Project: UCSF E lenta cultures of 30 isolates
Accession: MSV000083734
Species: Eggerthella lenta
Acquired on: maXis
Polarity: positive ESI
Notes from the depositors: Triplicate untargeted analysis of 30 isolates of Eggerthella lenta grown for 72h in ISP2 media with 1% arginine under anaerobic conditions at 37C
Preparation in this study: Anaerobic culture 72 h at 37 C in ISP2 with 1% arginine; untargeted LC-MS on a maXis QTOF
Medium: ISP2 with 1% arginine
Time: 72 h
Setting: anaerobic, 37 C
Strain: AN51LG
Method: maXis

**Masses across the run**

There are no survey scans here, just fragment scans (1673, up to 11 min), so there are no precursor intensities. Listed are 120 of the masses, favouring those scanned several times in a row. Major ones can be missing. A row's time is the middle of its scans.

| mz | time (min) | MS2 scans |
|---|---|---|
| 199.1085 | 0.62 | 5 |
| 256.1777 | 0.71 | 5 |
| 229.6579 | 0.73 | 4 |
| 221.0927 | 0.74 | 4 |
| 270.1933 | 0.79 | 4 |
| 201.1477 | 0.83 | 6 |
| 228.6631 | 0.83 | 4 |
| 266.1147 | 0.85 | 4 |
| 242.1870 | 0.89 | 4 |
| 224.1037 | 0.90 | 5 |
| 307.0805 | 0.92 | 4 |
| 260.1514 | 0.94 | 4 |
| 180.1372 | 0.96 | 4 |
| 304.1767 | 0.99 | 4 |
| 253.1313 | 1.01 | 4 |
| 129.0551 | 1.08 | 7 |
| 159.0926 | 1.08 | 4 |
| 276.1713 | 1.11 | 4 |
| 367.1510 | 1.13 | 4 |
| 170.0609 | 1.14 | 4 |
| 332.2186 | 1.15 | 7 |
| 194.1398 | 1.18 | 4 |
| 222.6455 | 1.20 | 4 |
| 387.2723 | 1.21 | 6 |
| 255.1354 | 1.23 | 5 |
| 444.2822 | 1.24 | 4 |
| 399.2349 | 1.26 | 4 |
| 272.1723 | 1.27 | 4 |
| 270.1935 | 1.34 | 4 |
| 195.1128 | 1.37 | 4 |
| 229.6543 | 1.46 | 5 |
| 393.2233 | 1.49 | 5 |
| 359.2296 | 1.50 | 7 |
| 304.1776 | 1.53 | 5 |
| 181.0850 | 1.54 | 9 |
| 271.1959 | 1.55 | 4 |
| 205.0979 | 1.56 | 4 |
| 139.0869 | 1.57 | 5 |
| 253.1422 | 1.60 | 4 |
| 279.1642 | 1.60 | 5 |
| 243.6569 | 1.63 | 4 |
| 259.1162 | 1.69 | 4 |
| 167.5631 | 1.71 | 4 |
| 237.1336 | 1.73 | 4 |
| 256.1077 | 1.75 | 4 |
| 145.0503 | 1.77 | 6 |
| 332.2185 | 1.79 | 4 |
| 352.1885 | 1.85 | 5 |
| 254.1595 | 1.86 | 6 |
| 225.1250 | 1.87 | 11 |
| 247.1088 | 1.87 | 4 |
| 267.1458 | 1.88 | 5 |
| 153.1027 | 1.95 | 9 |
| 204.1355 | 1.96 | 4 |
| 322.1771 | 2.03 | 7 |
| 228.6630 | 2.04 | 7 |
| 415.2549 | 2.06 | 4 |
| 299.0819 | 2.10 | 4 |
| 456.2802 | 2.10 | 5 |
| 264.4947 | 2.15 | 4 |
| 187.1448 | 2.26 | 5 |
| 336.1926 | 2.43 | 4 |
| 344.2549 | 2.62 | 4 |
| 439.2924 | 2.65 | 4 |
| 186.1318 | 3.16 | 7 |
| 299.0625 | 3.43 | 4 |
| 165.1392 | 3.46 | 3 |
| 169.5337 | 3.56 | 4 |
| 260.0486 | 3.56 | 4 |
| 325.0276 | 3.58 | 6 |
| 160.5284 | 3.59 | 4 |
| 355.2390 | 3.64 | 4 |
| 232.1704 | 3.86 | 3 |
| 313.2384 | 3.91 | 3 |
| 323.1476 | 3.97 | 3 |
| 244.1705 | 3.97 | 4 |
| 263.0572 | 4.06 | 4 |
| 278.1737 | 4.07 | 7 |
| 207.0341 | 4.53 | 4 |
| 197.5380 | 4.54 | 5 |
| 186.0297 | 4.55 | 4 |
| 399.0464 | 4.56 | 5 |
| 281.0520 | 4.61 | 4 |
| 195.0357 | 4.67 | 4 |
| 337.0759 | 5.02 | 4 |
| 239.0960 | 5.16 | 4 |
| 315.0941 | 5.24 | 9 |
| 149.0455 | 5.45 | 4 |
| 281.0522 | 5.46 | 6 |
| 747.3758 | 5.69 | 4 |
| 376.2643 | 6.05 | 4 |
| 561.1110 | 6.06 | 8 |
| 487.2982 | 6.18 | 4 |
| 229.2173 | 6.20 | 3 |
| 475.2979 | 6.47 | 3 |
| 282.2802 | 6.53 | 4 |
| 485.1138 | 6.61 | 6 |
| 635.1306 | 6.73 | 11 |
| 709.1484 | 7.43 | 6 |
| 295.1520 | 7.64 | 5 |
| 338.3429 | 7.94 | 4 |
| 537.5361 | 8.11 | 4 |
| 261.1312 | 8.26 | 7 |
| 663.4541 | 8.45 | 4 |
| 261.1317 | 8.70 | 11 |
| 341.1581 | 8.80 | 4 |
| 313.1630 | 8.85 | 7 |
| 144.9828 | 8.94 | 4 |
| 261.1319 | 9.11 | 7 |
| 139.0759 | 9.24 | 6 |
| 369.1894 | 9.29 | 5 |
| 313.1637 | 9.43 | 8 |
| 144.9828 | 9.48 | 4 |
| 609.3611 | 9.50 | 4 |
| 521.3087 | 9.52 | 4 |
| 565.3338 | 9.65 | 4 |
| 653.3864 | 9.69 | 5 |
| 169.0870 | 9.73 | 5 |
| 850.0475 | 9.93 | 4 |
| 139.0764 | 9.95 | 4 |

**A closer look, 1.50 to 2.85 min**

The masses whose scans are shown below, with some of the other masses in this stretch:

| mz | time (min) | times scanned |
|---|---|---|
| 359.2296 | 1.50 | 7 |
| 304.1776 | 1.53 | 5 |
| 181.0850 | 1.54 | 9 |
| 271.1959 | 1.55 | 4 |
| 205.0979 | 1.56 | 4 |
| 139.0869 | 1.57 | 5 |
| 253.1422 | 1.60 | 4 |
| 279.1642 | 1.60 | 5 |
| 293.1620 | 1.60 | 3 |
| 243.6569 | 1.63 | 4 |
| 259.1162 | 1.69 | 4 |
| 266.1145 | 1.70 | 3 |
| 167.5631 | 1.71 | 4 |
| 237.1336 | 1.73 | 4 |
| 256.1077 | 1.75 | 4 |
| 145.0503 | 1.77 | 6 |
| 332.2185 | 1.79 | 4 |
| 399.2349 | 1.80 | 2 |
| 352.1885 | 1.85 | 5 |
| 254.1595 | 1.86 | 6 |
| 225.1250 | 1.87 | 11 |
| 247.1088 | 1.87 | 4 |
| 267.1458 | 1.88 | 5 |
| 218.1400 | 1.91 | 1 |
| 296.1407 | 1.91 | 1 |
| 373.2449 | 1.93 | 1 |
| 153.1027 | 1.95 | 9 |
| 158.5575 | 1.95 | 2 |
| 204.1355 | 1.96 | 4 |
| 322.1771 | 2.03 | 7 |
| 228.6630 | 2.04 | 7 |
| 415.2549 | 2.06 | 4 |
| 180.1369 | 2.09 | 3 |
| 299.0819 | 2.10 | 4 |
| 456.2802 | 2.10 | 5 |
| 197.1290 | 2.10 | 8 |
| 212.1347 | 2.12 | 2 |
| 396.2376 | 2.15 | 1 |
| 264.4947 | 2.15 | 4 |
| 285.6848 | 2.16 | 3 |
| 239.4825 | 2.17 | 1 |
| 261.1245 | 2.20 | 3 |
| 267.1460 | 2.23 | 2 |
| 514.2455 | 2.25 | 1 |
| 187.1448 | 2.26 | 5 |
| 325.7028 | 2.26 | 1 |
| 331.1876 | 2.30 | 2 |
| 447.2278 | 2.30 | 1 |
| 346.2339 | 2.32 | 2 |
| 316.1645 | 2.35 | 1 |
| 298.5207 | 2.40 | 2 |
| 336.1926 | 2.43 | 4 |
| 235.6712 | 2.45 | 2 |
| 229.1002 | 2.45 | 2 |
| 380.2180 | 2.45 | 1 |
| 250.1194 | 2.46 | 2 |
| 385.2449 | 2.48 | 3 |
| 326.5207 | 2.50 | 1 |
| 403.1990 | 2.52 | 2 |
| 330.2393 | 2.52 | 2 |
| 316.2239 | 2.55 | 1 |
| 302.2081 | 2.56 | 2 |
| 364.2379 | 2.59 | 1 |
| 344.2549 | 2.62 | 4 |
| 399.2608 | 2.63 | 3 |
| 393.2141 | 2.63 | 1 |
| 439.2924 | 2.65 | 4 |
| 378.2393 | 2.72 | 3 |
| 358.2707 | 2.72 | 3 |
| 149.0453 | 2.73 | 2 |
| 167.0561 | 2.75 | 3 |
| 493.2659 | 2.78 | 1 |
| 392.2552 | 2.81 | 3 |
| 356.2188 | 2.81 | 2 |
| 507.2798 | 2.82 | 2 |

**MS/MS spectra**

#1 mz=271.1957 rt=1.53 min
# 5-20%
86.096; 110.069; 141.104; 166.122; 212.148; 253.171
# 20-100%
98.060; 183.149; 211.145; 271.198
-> Tentative composition C12H24N5O2+. The selected precursor is its M+1 isotope peak.

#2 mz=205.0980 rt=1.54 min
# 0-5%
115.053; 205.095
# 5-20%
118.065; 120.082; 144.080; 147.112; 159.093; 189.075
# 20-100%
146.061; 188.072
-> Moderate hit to Tryptophan, NC(Cc1c[nH]c2ccccc12)C(=O)O; C11H12N2O2 as [M+H]+. The formula is firmer than the structure. Ambiguous: O=C(O)CNCc1c[nH]c2ccccc12 fits too. (Indoles and derivatives).
Assigned peaks: 118.065 C8H8N+ (loss of C3H5NO2); 146.061 C9H8NO+ (loss of C2H5NO); 159.093 C10H11N2+ (loss of CH2O2); 188.072 C11H10NO2+ (loss of NH3)

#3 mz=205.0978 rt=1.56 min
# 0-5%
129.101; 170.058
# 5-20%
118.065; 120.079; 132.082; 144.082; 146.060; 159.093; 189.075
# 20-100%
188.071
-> [M+H]+ of C11H12N2O2. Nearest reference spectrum Tryptophan, NC(Cc1c[nH]c2ccccc12)C(=O)O; the fit is partial, so an isomer is as likely. Ambiguous: O=C(O)CNCc1c[nH]c2ccccc12 fits too. Class: Organoheterocyclic compounds / Indoles and derivatives.
Assigned peaks: 118.065 C8H8N+ (loss of C3H5NO2); 132.082 C9H10N+ (loss of C2H3NO2); 144.082 C10H10N+ (loss of CH3NO2); 146.060 C9H8NO+ (loss of C2H5NO); 159.093 C10H11N2+ (loss of CH2O2); 188.071 C11H10NO2+ (loss of NH3)

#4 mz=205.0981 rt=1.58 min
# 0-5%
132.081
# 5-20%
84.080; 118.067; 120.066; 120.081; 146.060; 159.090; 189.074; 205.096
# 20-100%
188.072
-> C11H12N2O2, [M+H]+: Tryptophan or an isomer (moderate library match). NC(Cc1c[nH]c2ccccc12)C(=O)O Could also be O=C(O)CNCc1c[nH]c2ccccc12. Belongs to Organoheterocyclic compounds / Indoles and derivatives.
Assigned peaks: 132.081 C9H10N+ (loss of C2H3NO2); 146.060 C9H8NO+ (loss of C2H5NO); 188.072 C11H10NO2+ (loss of NH3); 205.096 C11H13N2O2+ precursor

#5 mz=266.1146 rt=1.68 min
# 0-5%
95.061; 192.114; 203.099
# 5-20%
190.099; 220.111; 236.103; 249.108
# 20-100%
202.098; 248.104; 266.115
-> Ion C12H16N3O4+, likely [M+H]+ of C12H15N3O4; structure open.
Assigned peaks: 95.061 C5H7N2+; 190.099 C10H12N3O+ (loss of C2H4O3); 192.114 C10H14N3O+ (loss of C2H2O3); 202.098 C11H12N3O+ (loss of CH2O2 + H2O); 236.103 C11H14N3O3+ (loss of CH2O); 248.104 C12H14N3O3+ (loss of H2O); 266.115 C12H16N3O4+ precursor

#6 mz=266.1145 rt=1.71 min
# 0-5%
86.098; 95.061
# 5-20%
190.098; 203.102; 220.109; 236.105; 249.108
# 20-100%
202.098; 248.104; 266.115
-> Ion C12H16N3O4+, likely [M+H]+ of C12H15N3O4; structure open.
Assigned peaks: 86.098 C5H12N+; 95.061 C5H7N2+; 190.098 C10H12N3O+ (loss of C2H4O3); 202.098 C11H12N3O+ (loss of CH2O2 + H2O); 220.109 C11H14N3O2+ (loss of CH2O2); 236.105 C11H14N3O3+ (loss of CH2O); 248.104 C12H14N3O3+ (loss of H2O); 266.115 C12H16N3O4+ precursor

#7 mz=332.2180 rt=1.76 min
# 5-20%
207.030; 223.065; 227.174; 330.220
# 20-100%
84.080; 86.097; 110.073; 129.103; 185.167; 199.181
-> Tentative composition C15H30N3O5+.
Assigned peaks: 86.097 C5H12N+; 129.103 C6H13N2O+; 199.181 C11H23N2O+
Ranked candidates for C15H29N3O5 [M+H]+: Ile-Ile-Ser, CCC(C)C(N)C(=O)NC(C(=O)NC(CO)C(=O)O)C(C)CC (15%); Ile-Leu-Ser, CCC(C)C(N)C(=O)NC(CC(C)C)C(=O)NC(CO)C(=O)O (11%); Leu-Ile-Ser, CCC(C)C(NC(=O)C(N)CC(C)C)C(=O)NC(CO)C(=O)O (6%); Marimastat, CNC(=O)C(NC(=O)C(CC(C)C)C(O)C(=O)NO)C(C)(C)C (5%); Leu-Leu-Ser, CC(C)CC(N)C(=O)NC(CC(C)C)C(=O)NC(CO)C(=O)O (5%); other (58%)

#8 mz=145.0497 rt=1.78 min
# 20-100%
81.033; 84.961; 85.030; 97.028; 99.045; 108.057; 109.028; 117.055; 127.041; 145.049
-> Ion formula C6H9O4+; adduct and structure open.
Assigned peaks: 81.033 C5H5O+ (loss of CH2O2 + H2O); 85.030 C4H5O2+ (loss of C2H4O2); 97.028 C5H5O2+ (loss of CH4O2); 99.045 C5H7O2+ (loss of CH2O2); 109.028 C6H5O2+ (loss of 2 H2O); 117.055 C5H9O3+ (loss of CO); 145.049 C6H9O4+ precursor

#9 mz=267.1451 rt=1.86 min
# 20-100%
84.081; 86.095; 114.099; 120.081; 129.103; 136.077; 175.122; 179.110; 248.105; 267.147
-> Fragments with one fitting formula: 136.077 C8H10NO+, 120.081 C8H10N+, 84.081 C5H10N+. Possible markers: 136.077 (tyrosine immonium), 120.081 (phenylalanine immonium), 84.081 (lysine or pipecolate immonium).

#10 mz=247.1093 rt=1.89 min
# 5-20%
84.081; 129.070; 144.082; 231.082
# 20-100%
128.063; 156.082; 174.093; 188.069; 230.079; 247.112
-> Ion C13H15N2O3+, likely [M+H]+ of C13H14N2O3; structure open.
Assigned peaks: 84.081 C5H10N+; 128.063 C10H8+•; 129.070 C10H9+; 144.082 C10H10N+; 156.082 C11H10N+ (loss of C2H5NO3); 174.093 C11H12NO+ (loss of C2H3NO2)
Ranked candidates for C13H14N2O3 [M+H]+: O=C(O)C1Cc2c([nH]c3ccccc23)C(CO)N1 (50%); O=C(O)C1Cc2c([nH]c3ccccc23)CN1CO (4%); N-Acetyltryptophan, CC(=O)NC(Cc1c[nH]c2ccccc12)C(=O)O (3%); other (43%)

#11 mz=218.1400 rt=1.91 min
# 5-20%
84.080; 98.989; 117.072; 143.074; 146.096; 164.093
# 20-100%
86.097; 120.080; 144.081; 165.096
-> Tentative composition C10H20NO4+. A better scan would help confirm this.

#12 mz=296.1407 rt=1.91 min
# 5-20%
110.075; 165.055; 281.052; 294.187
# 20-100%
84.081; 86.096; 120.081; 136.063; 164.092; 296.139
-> Fragments with one fitting formula: 120.081 C8H10N+, 86.096 C5H12N+, 84.081 C5H10N+. Possible markers: 120.081 (phenylalanine immonium), 86.096 (leucine or isoleucine immonium), 84.081 (lysine or pipecolate immonium).

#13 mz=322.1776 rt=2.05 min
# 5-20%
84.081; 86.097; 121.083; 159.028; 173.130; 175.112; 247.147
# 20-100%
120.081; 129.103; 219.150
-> Ion C16H24N3O4+, likely [M+H]+ of C16H23N3O4; structure open.
Assigned peaks: 84.081 C5H10N+; 86.097 C5H12N+; 120.081 C8H10N+; 129.103 C6H13N2O+; 173.130 C8H17N2O2+; 175.112 C12H15O+; 219.150 C13H19N2O+; 247.147 C14H19N2O2+ (loss of C2H5NO2)
Ranked candidates for C16H23N3O4 [M+H]+: Phe-Val-Gly, CC(C)C(NC(=O)C(N)Cc1ccccc1)C(=O)NCC(=O)O (17%); Val-Phe-Gly, CC(C)C(N)C(=O)NC(Cc1ccccc1)C(=O)NCC(=O)O (8%); Phe-Gly-Val, CC(C)C(NC(=O)CNC(=O)C(N)Cc1ccccc1)C(=O)O (4%); other (71%)

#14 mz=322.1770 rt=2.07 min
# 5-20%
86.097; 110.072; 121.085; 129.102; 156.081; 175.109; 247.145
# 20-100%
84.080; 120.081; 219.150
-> Ion C16H24N3O4+, likely [M+H]+ of C16H23N3O4; structure open.
Assigned peaks: 84.080 C5H10N+; 86.097 C5H12N+; 110.072 C5H8N3+; 120.081 C8H10N+; 129.102 C6H13N2O+; 156.081 C11H10N+; 175.109 C7H15N2O3+; 219.150 C13H19N2O+; 247.145 C14H19N2O2+ (loss of C2H5NO2)
Ranked candidates for C16H23N3O4 [M+H]+: Phe-Val-Gly, CC(C)C(NC(=O)C(N)Cc1ccccc1)C(=O)NCC(=O)O (17%); Val-Phe-Gly, CC(C)C(N)C(=O)NC(Cc1ccccc1)C(=O)NCC(=O)O (8%); Phe-Gly-Val, CC(C)C(NC(=O)CNC(=O)C(N)Cc1ccccc1)C(=O)O (4%); other (71%)

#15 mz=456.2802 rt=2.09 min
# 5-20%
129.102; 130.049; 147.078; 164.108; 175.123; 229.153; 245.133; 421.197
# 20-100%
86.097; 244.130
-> Ion C21H38N5O6+, likely [M+H]+ of C21H37N5O6; structure open.
Assigned peaks: 86.097 C5H12N+; 147.078 C5H11N2O3+; 164.108 C10H14NO+; 175.123 C11H15N2+; 244.130 C10H18N3O4+

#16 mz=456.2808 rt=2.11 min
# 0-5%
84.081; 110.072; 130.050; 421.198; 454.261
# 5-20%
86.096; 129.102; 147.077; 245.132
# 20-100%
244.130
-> Ion C21H38N5O6+, likely [M+H]+ of C21H37N5O6; structure open.
Assigned peaks: 86.096 C5H12N+; 110.072 C5H8N3+; 129.102 C6H13N2O+; 147.077 C5H11N2O3+; 244.130 C10H18N3O4+

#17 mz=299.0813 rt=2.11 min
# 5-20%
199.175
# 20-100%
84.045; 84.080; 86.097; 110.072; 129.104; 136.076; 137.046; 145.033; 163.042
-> [M+H]+ of C11H14N4O4S, probably 5'-Methylthioinosine, CSCC1OC(n2cnc3c(=O)[nH]cnc32)C(O)C1O.
Assigned peaks: 84.045 C4H6NO+; 84.080 C5H10N+; 86.097 C5H12N+; 110.072 C5H8N3+; 136.076 C8H10NO+; 137.046 C5H5N4O+ (*n1cnc2c(=O)[nH]cnc21); 145.033 C6H9O2S+; 163.042 C6H11O3S+ (*C1OC(CSC)C(O)C1O)
Ranked candidates for C11H14N4O4S [M+H]+: 5'-Methylthioinosine, CSCC1OC(n2cnc3c(=O)[nH]cnc32)C(O)C1O (71%); other (29%)

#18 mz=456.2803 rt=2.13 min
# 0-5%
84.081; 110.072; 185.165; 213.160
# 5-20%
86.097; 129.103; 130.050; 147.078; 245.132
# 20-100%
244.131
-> Ion formula C21H38N5O6+; adduct and structure open.
Assigned peaks: 84.081 C5H10N+; 86.097 C5H12N+; 129.103 C6H13N2O+; 130.050 C5H8NO3+; 147.078 C5H11N2O3+; 244.131 C10H18N3O4+

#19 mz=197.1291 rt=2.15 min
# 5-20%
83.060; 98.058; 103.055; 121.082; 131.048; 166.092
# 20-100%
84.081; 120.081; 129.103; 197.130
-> Ion formula C10H17N2O2+; adduct and structure open.
Assigned peaks: 83.060 C4H7N2+; 84.081 C5H10N+; 103.055 C8H7+; 120.081 C8H10N+ (loss of C2H7NO2); 129.103 C6H13N2O+ (loss of C4H4O); 197.130 C10H17N2O2+ precursor
Ranked candidates for C10H16N2O2 [M+H]+: N-(2-oxoazepan-3-yl)but-2-enamide, CC=CC(=O)NC1CCCCNC1=O (15%); other (85%)

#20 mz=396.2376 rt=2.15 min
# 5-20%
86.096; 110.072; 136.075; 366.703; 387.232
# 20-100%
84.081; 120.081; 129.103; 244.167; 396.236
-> Fragments with one fitting formula: 120.081 C8H10N+, 86.096 C5H12N+, 84.081 C5H10N+. Possible markers: 120.081 (phenylalanine immonium), 86.096 (leucine or isoleucine immonium), 84.081 (lysine or pipecolate immonium).

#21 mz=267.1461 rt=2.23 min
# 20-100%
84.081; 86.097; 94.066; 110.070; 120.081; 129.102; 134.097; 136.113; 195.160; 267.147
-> Tentative composition C12H19N4O3+.
Assigned peaks: 84.081 C5H10N+; 86.097 C5H12N+; 94.066 C6H8N+; 120.081 C8H10N+; 129.102 C6H13N2O+; 134.097 C9H12N+; 136.113 C9H14N+; 195.160 C10H19N4+ (loss of C2O3); 267.147 C12H19N4O3+ precursor

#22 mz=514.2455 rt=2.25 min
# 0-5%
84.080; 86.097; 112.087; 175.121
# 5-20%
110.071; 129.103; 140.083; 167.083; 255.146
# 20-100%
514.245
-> Ion C21H36N7O6S+, likely [M+H]+ of C21H35N7O6S; structure open.
Assigned peaks: 84.080 C5H10N+; 86.097 C5H12N+; 110.071 C5H8N3+; 112.087 C5H10N3+; 129.103 C6H13N2O+; 140.083 C6H10N3O+; 167.083 C8H11N2O2+; 175.121 C6H15N4O2+; 255.146 C11H19N4O3+; 514.245 C21H36N7O6S+ precursor
Ranked candidates for C21H35N7O6S [M+H]+: CSCCC(NC(=O)C1CCC(=O)N1)C(=O)N1CCCC1C(=O)NC(CCCNC(=N)N)C(=O)O (in silico) (10%); other (90%)

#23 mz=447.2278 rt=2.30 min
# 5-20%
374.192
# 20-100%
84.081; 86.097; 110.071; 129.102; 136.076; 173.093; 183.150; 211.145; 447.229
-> Fragments with one fitting formula: 110.071 C5H8N3+, 86.097 C5H12N+, 84.081 C5H10N+. Possible markers: 110.071 (histidine immonium), 86.097 (leucine or isoleucine immonium), 84.081 (lysine or pipecolate immonium).

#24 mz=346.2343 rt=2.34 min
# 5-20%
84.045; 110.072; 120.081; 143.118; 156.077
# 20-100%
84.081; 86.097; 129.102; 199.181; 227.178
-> Ion C16H32N3O5+, likely [M+H]+ of C16H31N3O5; structure open. Likely class: Polypeptides.
Assigned peaks: 84.045 C4H6NO+; 84.081 C5H10N+; 86.097 C5H12N+; 110.072 C5H8N3+; 120.081 C8H10N+; 129.102 C6H13N2O+; 143.118 C7H15N2O+; 156.077 C6H10N3O2+; 199.181 C11H23N2O+; 227.178 C12H23N2O2+

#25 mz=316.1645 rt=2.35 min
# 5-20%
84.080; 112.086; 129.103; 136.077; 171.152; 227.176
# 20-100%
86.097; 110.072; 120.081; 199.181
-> Tentative composition C12H22N5O5+. This spectrum alone may not be enough to confirm it.
Assigned peaks: 84.080 C5H10N+; 86.097 C5H12N+; 110.072 C5H8N3+; 120.081 C8H10N+; 129.103 C6H13N2O+; 136.077 C8H10NO+

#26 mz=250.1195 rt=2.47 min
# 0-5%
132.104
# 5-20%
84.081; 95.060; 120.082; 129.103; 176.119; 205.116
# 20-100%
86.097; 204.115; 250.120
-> Tentative composition C12H16N3O3+.
Assigned peaks: 84.081 C5H10N+; 86.097 C5H12N+; 95.060 C5H7N2+; 120.082 C8H10N+; 129.103 C6H13N2O+; 176.119 C10H14N3+ (loss of C2H2O3); 204.115 C11H14N3O+ (loss of CH2O2); 250.120 C12H16N3O3+ precursor

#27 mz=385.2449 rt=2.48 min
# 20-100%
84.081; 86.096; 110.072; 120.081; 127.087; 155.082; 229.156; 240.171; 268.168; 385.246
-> Ion C18H33N4O5+, likely [M+H]+ of C18H32N4O5; structure open. Likely class: Polypeptides.
Assigned peaks: 84.081 C5H10N+; 86.096 C5H12N+; 110.072 C5H8N3+; 120.081 C8H10N+; 127.087 C6H11N2O+; 155.082 C7H11N2O2+; 229.156 C11H21N2O3+; 240.171 C12H22N3O2+; 385.246 C18H33N4O5+ precursor

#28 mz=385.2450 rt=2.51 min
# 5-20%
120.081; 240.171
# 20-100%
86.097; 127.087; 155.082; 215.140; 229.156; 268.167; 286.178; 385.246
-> Ion C18H33N4O5+, likely [M+H]+ of C18H32N4O5; structure open. Likely class: Polypeptides.
Assigned peaks: 86.097 C5H12N+; 120.081 C8H10N+; 127.087 C6H11N2O+; 155.082 C7H11N2O2+; 215.140 C10H19N2O3+; 229.156 C11H21N2O3+; 240.171 C12H22N3O2+; 268.167 C13H22N3O3+; 286.178 C13H24N3O4+ (loss of C5H9NO); 385.246 C18H33N4O5+ precursor
Ranked candidates for C18H32N4O5 [M+H]+: CCC(C)C(NC(=O)C1CCCN1C(=O)CNC(=O)C(N)C(C)C)C(=O)O (in silico) (12%); CC(C)CC(NC(=O)C1CCCN1C(=O)CNC(=O)C(N)C(C)C)C(=O)O (in silico) (7%); other (81%)

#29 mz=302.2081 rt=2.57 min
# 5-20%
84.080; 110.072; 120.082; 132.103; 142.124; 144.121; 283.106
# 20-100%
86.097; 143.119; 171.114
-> Ion C14H28N3O4+, likely [M+H]+ of C14H27N3O4; structure open.
Assigned peaks: 84.080 C5H10N+; 86.097 C5H12N+; 110.072 C5H8N3+; 120.082 C8H10N+; 132.103 C6H14NO2+; 142.124 C8H16NO+; 143.119 C7H15N2O+; 171.114 C8H15N2O2+

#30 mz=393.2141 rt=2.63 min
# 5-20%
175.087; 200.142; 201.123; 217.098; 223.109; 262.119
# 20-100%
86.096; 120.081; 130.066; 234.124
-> Tentatively Asn-Phe-Leu, CC(C)CC(NC(=O)C(Cc1ccccc1)NC(=O)C(N)CC(N)=O)C(=O)O or a related isomer (C19H28N4O5, [M+H]+). Likely class: Polypeptides.
Assigned peaks: 86.096 C5H12N+; 120.081 C8H10N+; 130.066 C9H8N+; 175.087 C10H11N2O+; 201.123 C9H17N2O3+; 217.098 C12H13N2O2+; 223.109 C11H15N2O3+; 234.124 C12H16N3O2+; 262.119 C13H16N3O3+
Ranked candidates for C19H28N4O5 [M+H]+: Asn-Phe-Leu, CC(C)CC(NC(=O)C(Cc1ccccc1)NC(=O)C(N)CC(N)=O)C(=O)O (32%); Asn-Phe-Ile, CCC(C)C(NC(=O)C(Cc1ccccc1)NC(=O)C(N)CC(N)=O)C(=O)O (9%); other (59%)

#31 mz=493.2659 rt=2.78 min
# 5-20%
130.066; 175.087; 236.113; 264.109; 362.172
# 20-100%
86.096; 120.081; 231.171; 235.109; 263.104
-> Ion C24H37N4O7+, likely [M+H]+ of C24H36N4O7; structure open. Likely class: Polypeptides.
Assigned peaks: 86.096 C5H12N+; 120.081 C8H10N+; 130.066 C9H8N+; 175.087 C10H11N2O+; 231.171 C11H23N2O3+; 235.109 C12H15N2O3+; 263.104 C13H15N2O4+; 362.172 C18H24N3O5+

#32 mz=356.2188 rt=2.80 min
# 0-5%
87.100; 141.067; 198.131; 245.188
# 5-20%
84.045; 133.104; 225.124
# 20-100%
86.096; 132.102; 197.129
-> Ion formula C17H30N3O5+; adduct and structure open.
Assigned peaks: 84.045 C4H6NO+; 86.096 C5H12N+; 132.102 C6H14NO2+; 141.067 C6H9N2O2+; 197.129 C10H17N2O2+; 225.124 C11H17N2O3+; 245.188 C12H25N2O3+

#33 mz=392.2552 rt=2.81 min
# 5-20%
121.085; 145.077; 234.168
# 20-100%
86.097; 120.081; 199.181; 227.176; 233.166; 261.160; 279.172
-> Ion C21H34N3O4+, likely [M+H]+ of C21H33N3O4; structure open. Likely class: Polypeptides.
Assigned peaks: 86.097 C5H12N+; 120.081 C8H10N+; 145.077 C9H9N2+; 199.181 C11H23N2O+; 227.176 C12H23N2O2+; 233.166 C14H21N2O+; 261.160 C15H21N2O2+; 279.172 C15H23N2O3+
Ranked candidates for C21H33N3O4 [M+H]+: Leu-Leu-Phe, CC(C)CC(N)C(=O)NC(CC(C)C)C(=O)NC(Cc1ccccc1)C(=O)O (14%); Ile-Leu-Phe, CCC(C)C(N)C(=O)NC(CC(C)C)C(=O)NC(Cc1ccccc1)C(=O)O (5%); Ile-Ile-Phe, CCC(C)C(N)C(=O)NC(C(=O)NC(Cc1ccccc1)C(=O)O)C(C)CC (4%); Leu-Ile-Phe, CCC(C)C(NC(=O)C(N)CC(C)C)C(=O)NC(Cc1ccccc1)C(=O)O (3%); other (74%)

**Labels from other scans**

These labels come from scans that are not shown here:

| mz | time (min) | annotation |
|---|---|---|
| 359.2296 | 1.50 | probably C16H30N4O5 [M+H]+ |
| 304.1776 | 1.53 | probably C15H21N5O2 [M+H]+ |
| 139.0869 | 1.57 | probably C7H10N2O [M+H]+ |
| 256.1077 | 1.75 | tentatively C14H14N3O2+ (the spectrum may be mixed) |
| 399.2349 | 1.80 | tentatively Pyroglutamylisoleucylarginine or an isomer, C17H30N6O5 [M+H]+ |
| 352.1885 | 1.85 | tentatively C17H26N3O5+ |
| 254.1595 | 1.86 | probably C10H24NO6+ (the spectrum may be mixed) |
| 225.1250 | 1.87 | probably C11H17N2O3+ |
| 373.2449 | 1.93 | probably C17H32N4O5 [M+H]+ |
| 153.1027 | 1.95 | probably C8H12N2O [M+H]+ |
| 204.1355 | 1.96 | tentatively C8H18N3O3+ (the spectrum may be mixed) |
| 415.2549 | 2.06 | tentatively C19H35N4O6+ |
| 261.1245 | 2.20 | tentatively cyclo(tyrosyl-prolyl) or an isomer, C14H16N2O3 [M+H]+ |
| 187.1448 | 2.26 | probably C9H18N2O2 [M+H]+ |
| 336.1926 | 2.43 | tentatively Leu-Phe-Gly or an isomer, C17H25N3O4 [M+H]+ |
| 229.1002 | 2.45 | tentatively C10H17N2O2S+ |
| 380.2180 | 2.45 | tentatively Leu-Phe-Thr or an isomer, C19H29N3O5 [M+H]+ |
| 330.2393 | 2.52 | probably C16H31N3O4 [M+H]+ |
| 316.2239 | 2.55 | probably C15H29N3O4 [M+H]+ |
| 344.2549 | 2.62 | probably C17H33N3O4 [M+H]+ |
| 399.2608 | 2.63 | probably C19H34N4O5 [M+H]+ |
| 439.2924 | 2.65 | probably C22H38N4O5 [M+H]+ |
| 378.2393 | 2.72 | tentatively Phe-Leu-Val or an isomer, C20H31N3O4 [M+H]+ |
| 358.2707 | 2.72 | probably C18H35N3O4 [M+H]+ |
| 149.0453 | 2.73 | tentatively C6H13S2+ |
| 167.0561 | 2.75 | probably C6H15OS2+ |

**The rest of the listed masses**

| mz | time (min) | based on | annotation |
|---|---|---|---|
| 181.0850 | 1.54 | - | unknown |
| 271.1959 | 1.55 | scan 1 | perhaps an isotope peak of C12H24N5O2+ |
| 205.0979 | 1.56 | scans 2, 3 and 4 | tentatively Tryptophan or an isomer, C11H12N2O2 [M+H]+ |
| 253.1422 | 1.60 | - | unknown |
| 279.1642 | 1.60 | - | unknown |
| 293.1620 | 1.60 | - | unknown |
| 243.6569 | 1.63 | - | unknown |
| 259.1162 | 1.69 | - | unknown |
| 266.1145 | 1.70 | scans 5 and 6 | probably C12H15N3O4 [M+H]+ |
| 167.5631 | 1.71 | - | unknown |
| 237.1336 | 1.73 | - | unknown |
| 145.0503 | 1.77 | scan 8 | C6H9O4+ |
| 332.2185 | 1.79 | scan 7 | tentatively C15H30N3O5+ |
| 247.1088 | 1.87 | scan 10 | probably C13H14N2O3 [M+H]+ |
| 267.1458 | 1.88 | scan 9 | unknown |
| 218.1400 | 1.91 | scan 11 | tentatively C10H20NO4+ |
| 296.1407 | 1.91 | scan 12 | unknown |
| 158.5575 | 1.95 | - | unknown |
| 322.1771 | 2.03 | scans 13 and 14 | probably C16H23N3O4 [M+H]+ |
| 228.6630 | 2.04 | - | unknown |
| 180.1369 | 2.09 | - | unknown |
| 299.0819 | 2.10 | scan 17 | likely 5'-Methylthioinosine, C11H14N4O4S [M+H]+ |
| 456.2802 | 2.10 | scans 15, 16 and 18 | probably C21H37N5O6 [M+H]+ |
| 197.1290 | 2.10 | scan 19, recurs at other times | C10H17N2O2+ (perhaps background, or a peak's tail) |
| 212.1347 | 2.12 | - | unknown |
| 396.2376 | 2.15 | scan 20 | unknown |
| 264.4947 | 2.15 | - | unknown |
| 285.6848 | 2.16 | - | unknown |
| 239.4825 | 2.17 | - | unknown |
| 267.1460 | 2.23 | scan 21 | tentatively C12H19N4O3+ |
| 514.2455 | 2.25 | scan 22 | probably C21H35N7O6S [M+H]+ |
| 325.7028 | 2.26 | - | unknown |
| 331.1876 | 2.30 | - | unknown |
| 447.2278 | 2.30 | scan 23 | unknown |
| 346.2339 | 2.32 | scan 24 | probably C16H31N3O5 [M+H]+ |
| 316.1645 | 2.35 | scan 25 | tentatively C12H22N5O5+ |
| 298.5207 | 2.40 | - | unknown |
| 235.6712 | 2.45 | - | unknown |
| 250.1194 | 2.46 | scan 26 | tentatively C12H16N3O3+ |
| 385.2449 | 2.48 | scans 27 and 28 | probably C18H32N4O5 [M+H]+ |
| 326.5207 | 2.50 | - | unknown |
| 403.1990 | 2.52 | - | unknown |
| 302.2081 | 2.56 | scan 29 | probably C14H27N3O4 [M+H]+ |
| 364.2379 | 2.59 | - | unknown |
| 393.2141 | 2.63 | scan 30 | tentatively Asn-Phe-Leu or an isomer, C19H28N4O5 [M+H]+ |
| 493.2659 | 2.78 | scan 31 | probably C24H36N4O7 [M+H]+ |
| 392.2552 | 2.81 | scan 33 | probably C21H33N3O4 [M+H]+ |
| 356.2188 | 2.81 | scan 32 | C17H30N3O5+ |
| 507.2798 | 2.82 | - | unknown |